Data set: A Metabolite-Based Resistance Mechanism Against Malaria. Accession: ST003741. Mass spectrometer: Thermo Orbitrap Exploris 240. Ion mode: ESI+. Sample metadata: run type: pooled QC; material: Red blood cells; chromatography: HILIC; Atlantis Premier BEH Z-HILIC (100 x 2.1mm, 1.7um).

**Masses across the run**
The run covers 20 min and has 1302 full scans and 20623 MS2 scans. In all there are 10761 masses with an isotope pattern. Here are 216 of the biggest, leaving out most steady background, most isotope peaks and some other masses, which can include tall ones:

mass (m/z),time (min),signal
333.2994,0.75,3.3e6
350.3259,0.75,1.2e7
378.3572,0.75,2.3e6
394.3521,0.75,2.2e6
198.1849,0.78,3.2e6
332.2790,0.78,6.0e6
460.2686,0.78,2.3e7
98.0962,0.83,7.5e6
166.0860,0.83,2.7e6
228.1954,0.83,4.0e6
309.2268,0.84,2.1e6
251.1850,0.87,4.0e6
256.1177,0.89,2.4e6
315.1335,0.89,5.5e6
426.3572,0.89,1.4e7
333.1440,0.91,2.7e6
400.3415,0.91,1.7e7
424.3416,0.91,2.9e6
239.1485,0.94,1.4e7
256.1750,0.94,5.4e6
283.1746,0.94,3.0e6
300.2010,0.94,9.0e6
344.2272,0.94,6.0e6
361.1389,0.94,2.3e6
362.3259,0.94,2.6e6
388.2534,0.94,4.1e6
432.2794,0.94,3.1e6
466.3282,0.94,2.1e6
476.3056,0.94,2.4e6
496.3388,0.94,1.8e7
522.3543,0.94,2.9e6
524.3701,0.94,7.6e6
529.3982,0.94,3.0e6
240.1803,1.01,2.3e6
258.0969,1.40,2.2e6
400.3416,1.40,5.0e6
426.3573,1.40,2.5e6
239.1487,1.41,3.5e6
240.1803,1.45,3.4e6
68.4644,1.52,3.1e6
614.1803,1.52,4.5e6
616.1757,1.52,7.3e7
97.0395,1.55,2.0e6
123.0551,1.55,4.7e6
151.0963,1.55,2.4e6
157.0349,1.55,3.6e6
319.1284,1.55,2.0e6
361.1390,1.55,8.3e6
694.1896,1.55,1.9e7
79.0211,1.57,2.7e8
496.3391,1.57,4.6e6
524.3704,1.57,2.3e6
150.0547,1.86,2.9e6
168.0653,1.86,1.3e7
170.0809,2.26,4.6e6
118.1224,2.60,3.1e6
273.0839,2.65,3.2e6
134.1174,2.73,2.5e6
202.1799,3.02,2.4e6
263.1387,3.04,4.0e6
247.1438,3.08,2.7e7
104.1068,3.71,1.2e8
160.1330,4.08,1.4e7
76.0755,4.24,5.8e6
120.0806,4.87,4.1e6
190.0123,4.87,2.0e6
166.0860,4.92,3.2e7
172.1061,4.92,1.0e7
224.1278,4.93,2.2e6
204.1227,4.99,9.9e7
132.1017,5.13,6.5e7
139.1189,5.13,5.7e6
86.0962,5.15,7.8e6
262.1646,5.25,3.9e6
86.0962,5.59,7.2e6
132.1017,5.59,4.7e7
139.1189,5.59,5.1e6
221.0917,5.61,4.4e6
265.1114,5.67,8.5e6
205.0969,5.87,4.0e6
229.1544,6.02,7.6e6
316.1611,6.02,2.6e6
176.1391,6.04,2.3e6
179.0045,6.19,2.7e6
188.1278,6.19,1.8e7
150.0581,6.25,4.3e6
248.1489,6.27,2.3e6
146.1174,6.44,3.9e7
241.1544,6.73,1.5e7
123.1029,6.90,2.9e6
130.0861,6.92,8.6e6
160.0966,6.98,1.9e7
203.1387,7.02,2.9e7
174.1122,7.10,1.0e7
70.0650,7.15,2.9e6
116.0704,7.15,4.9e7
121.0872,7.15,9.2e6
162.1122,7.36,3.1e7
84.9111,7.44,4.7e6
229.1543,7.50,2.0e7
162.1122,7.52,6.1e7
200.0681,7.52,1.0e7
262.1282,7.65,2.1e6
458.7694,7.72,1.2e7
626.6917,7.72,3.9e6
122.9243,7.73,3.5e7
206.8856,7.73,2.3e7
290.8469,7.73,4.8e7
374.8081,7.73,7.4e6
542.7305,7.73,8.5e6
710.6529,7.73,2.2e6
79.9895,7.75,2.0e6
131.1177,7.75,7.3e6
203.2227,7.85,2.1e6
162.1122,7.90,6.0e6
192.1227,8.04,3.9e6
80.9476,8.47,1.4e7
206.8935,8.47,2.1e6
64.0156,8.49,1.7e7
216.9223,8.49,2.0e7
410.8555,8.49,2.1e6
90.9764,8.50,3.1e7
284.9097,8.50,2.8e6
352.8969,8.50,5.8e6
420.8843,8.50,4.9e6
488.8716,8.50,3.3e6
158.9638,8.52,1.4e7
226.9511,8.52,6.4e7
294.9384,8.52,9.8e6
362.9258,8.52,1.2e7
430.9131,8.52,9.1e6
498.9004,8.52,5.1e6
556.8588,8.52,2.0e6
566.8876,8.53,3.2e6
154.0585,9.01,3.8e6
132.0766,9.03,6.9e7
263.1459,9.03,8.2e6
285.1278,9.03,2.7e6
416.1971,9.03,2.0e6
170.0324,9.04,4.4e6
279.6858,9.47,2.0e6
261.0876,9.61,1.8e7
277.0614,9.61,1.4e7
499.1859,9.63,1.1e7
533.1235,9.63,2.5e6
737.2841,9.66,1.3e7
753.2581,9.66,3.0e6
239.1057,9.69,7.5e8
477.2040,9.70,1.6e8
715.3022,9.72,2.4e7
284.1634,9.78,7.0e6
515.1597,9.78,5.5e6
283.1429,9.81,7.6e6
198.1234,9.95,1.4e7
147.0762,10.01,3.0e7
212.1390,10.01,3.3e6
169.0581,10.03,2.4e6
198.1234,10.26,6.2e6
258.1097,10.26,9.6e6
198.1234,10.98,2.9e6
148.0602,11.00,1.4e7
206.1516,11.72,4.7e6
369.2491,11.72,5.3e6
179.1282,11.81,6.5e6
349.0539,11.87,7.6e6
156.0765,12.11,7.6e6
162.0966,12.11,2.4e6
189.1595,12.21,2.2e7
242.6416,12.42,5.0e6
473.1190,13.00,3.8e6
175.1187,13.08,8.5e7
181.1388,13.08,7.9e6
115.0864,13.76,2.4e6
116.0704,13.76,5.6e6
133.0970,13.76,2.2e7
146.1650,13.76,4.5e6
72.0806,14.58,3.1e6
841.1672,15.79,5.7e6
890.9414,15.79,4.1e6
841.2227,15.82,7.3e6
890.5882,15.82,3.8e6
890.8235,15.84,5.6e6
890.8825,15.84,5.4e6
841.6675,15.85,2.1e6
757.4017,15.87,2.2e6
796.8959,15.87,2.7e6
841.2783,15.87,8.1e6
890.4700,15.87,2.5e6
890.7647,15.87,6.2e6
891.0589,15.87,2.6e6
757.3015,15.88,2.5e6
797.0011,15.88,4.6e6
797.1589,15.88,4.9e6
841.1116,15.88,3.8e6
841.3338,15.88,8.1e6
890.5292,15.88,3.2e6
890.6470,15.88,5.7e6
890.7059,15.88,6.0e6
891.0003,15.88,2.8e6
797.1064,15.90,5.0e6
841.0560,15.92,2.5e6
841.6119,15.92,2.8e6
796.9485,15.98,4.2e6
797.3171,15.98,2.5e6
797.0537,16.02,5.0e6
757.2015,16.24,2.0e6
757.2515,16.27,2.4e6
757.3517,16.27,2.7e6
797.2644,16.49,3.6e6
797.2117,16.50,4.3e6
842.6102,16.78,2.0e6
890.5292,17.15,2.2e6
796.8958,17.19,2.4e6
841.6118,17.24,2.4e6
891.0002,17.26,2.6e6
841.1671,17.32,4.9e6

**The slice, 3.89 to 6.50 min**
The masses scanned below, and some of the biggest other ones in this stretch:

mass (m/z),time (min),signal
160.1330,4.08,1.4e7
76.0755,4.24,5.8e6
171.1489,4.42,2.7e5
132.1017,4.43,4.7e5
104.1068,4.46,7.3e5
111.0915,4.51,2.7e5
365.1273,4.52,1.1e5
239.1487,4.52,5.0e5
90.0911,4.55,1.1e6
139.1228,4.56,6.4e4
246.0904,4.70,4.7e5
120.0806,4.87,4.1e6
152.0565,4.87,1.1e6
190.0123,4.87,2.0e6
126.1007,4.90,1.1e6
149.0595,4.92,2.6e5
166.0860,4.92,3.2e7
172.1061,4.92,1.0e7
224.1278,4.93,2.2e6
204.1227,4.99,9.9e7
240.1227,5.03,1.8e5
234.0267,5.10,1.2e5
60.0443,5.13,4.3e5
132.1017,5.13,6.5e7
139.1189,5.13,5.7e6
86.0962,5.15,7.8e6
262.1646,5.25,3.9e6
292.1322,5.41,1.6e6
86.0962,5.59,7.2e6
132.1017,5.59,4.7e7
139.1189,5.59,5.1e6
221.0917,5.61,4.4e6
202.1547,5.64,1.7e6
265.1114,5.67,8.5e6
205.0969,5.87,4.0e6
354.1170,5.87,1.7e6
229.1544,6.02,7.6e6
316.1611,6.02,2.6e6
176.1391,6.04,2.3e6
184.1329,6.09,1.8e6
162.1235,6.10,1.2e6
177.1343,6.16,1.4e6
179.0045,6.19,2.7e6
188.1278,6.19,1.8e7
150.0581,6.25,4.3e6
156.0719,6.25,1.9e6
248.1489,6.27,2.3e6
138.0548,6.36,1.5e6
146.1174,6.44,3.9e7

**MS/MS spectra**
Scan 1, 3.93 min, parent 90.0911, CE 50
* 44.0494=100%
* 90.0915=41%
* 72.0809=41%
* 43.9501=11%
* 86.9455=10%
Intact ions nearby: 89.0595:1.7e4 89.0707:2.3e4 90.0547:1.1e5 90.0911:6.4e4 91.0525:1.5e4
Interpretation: Neutral losses: H2O to 72.0809, C2H6O to 44.0494. Peaks explained: 72.0809 C4H10N+, 44.0494 C2H6N+. Likely Dimethylethanolamine, CN(C)CCO (C4H11NO, [M+H]+). Class: Organonitrogen compounds. The spectrum may be mixed.
Candidates for C4H11NO [M+H]+, with the chance of each:
  73% Dimethylethanolamine, CN(C)CCO
  4% 2-(ethylamino)ethanol, CCNCCO
  23% none of these

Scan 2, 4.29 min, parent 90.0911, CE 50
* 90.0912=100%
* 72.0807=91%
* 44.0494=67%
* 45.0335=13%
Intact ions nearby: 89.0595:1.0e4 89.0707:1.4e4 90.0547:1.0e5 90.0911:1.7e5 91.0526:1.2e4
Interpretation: Peaks explained: 72.0807 C4H10N+, 45.0335 C2H5O+, 44.0494 C2H6N+. Likely formula C4H11NO ([M+H]+, ion C4H12NO+).
Candidates for C4H11NO [M+H]+, with the chance of each:
  27% 2-(ethylamino)ethanol, CCNCCO
  27% Dimethylethanolamine, CN(C)CCO
  46% none of these

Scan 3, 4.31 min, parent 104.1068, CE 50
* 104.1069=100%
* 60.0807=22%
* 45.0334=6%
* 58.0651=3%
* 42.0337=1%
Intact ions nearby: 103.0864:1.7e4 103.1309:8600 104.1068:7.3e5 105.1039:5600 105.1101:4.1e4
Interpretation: Fragment formulas: 60.0807 C3H10N+, 58.0651 C3H8N+, 45.0334 C2H5O+, 42.0337 C2H4N+. The ion is C5H14NO+. Class: Organonitrogen compounds.

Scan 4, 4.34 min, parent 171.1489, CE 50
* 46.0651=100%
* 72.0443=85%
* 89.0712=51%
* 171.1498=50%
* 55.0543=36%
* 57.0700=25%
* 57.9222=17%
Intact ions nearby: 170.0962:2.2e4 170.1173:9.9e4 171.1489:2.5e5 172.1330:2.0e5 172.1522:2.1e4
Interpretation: Assigned product ions: 89.0712 C3H9N2O+, 72.0443 C3H6NO+, 46.0651 C2H8N+. Best structure, with high confidence: 3-Cyclohexyl-1,1-dimethylurea, CN(C)C(=O)NC1CCCCC1 (C9H18N2O, [M+H]+).
Candidates for C9H18N2O [M+H]+, with the chance of each:
  90% 3-Cyclohexyl-1,1-dimethylurea, CN(C)C(=O)NC1CCCCC1
  10% none of these

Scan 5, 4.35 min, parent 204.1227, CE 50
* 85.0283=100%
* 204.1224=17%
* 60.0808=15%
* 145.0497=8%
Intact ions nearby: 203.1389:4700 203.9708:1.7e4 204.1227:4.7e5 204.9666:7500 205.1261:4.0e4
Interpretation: Assigned product ions: 145.0497 C6H9O4+, 85.0283 C4H5O2+, 60.0808 C3H10N+. The ion is C9H18NO4+. Class: Carboxylic acids and derivatives.

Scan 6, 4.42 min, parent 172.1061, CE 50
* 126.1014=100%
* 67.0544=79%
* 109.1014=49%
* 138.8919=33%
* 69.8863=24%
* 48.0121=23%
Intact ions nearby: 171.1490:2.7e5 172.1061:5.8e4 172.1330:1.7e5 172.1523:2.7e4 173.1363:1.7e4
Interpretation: Neutral losses: CH2O2 to 126.1014. The spectrum may be mixed.

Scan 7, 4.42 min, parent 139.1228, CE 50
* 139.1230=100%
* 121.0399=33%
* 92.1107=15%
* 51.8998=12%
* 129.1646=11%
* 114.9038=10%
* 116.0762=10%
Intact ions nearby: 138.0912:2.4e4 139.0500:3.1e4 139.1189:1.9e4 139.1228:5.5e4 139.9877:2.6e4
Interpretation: The ion is C8H15N2+. A better scan would help confirm this. The spectrum may be mixed.

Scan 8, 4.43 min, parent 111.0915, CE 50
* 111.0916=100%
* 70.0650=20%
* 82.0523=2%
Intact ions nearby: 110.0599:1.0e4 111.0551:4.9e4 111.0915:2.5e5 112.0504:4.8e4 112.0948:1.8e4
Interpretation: The ion is C6H11N2+. A better scan would help confirm this.

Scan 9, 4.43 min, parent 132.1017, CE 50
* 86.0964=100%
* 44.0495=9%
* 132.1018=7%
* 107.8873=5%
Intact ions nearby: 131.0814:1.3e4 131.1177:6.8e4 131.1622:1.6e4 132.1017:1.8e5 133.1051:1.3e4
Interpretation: Neutral losses: CH2O2 to 86.0964. Assigned product ions: 86.0964 C5H12N+, 44.0495 C2H6N+. Likely formula C6H13NO2 ([M+H]+, ion C6H14NO2+). Class: Carboxylic acids and derivatives.

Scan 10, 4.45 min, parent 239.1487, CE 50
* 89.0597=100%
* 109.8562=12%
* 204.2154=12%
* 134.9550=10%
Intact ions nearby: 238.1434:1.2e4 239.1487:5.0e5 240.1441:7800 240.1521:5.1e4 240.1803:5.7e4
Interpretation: Tentatively pentaethylene glycol, OCCOCCOCCOCCOCCO (C10H22O6, [M+H]+).
Candidates for C10H22O6 [M+H]+, with the chance of each:
  52% pentaethylene glycol, OCCOCCOCCOCCOCCO
  48% none of these

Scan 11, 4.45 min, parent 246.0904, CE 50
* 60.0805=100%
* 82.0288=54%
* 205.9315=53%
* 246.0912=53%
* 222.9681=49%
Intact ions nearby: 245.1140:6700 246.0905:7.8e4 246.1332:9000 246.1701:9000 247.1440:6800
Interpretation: The ion is C9H16N3O3S+. Class: Carboxylic acids and derivatives. A better scan would help confirm this.
Candidates for C9H15N3O3S [M+H]+, with the chance of each:
  7% C[N+](C)(C)C(CC1NC(=S)NC1=O)C(=O)[O-] (in silico)
  5% C[N+](C)(C)C(C(=O)[O-])C(O)c1c[nH]c(=S)[nH]1
  88% none of these

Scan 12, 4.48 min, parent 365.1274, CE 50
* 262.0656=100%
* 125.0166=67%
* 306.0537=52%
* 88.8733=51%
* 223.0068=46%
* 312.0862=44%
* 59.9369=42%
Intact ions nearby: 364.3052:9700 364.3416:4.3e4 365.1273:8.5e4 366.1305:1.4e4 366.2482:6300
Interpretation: Fragments: 306.0537 C13H12N3O4S+, 223.0068 C10H7O4S+, 125.0166 C5H5N2S+. The ion is C16H21N4O4S+.

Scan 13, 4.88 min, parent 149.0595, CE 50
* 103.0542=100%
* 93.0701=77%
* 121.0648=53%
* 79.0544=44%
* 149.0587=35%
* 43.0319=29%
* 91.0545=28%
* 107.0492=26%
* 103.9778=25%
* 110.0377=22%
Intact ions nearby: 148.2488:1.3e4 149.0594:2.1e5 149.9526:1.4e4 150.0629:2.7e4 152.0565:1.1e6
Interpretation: Likely formula C9H8O2 ([M+H]+, ion C9H9O2+).
Candidates, with the chance of each:
  6% Tropic acid, O=C(O)C(CO)c1ccccc1 as [M+H-H2O]+
  4% 3-Isochromanone, O=C1Cc2ccccc2CO1 as [M+H]+
  3% [(E)-2-phenylethenyl] formate, O=COC=Cc1ccccc1 as [M+H]+
  87% none of these

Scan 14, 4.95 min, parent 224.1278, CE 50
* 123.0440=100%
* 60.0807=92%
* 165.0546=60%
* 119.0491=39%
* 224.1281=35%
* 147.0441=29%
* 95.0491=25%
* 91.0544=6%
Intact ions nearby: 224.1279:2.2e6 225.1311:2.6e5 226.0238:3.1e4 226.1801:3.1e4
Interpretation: Fragment formulas: 165.0546 C9H9O3+, 147.0441 C9H7O2+, 123.0440 C7H7O2+, 119.0491 C8H7O+, 95.0491 C6H7O+, 60.0807 C3H10N+. The ion is C12H18NO3+. Class: Carboxylic acids and derivatives.

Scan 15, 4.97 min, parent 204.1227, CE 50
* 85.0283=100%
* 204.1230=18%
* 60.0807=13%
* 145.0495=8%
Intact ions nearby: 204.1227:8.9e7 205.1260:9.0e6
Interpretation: Fragment formulas: 145.0495 C6H9O4+, 85.0283 C4H5O2+, 60.0807 C3H10N+. The ion is C9H18NO4+. Class: Carboxylic acids and derivatives.

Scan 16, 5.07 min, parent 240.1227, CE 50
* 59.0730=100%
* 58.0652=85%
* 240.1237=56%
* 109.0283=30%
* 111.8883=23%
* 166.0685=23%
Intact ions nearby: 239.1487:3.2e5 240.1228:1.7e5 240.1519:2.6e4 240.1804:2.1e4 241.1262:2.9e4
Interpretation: Assigned ions: 109.0283 C6H5O2+, 58.0652 C3H8N+. The ion is C12H18NO4+.

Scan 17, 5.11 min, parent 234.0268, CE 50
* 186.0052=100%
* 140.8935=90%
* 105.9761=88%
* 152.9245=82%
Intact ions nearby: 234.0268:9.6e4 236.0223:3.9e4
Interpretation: Likely inorganic or metal-containing ion.

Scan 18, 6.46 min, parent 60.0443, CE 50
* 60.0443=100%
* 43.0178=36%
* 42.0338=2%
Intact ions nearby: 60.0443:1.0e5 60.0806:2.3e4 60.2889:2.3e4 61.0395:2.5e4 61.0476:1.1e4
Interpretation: Neutral losses: NH3 to 43.0178. Peaks explained: 43.0178 C2H3O+, 42.0338 C2H4N+. The ion is C2H6NO+. Class: Carboximidic acids and derivatives.

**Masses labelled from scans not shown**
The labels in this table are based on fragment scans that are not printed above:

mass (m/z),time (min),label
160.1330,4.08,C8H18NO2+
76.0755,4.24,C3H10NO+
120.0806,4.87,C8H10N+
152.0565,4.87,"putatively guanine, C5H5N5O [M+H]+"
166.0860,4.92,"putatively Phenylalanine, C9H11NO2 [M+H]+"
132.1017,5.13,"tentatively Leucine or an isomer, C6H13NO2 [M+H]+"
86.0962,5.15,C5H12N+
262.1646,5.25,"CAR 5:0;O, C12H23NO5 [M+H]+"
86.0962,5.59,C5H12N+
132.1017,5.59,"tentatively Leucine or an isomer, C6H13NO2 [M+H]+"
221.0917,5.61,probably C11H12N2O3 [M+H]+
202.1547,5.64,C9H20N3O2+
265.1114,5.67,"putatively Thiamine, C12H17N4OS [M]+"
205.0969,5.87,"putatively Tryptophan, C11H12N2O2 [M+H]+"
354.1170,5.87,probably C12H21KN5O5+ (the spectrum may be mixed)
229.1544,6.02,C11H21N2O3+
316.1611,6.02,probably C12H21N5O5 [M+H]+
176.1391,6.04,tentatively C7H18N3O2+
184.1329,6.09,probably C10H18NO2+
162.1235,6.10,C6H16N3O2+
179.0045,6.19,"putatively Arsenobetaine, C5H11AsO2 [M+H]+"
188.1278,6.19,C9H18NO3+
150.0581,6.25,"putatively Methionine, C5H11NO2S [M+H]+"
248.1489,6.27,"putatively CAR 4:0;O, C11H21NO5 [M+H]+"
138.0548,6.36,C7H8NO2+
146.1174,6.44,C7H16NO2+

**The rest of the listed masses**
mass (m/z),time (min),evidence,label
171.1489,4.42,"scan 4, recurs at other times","3-Cyclohexyl-1,1-dimethylurea, C9H18N2O [M+H]+ (perhaps background, or a peak's tail)"
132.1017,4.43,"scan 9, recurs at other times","probably C6H13NO2 [M+H]+ (perhaps background, or a peak's tail)"
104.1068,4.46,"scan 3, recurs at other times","C5H14NO+ (perhaps background, or a peak's tail)"
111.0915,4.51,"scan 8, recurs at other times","probably C6H11N2+ (perhaps background, or a peak's tail)"
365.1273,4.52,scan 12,C16H21N4O4S+
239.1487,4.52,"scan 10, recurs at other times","tentatively pentaethylene glycol, C10H22O6 [M+H]+, usually a lab contaminant (perhaps background, or a peak's tail)"
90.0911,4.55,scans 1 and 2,"likely Dimethylethanolamine, C4H11NO [M+H]+ (the spectrum may be mixed)"
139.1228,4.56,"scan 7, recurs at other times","probably C8H15N2+ (the spectrum may be mixed) (perhaps background, or a peak's tail)"
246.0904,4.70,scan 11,probably C9H16N3O3S+
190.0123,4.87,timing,probably [M+K]+ of the molecule that gives 152.0565 (putatively guanine)
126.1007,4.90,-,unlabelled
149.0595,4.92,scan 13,probably C9H8O2 [M+H]+
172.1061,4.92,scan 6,unlabelled
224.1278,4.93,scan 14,C12H18NO3+
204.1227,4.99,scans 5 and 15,C9H18NO4+
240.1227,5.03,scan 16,C12H18NO4+
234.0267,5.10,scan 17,probably an inorganic or metal-containing ion
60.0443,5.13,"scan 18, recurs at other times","C2H6NO+ (perhaps background, or a peak's tail)"
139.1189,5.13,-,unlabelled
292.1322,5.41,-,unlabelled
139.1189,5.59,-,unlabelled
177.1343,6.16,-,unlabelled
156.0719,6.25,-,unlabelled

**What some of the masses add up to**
- At 4.87 min, 2 masses probably come from one molecule, putatively guanine (C5H5N5O): 152.0565 [M+H]+ and 190.0123 [M+K]+.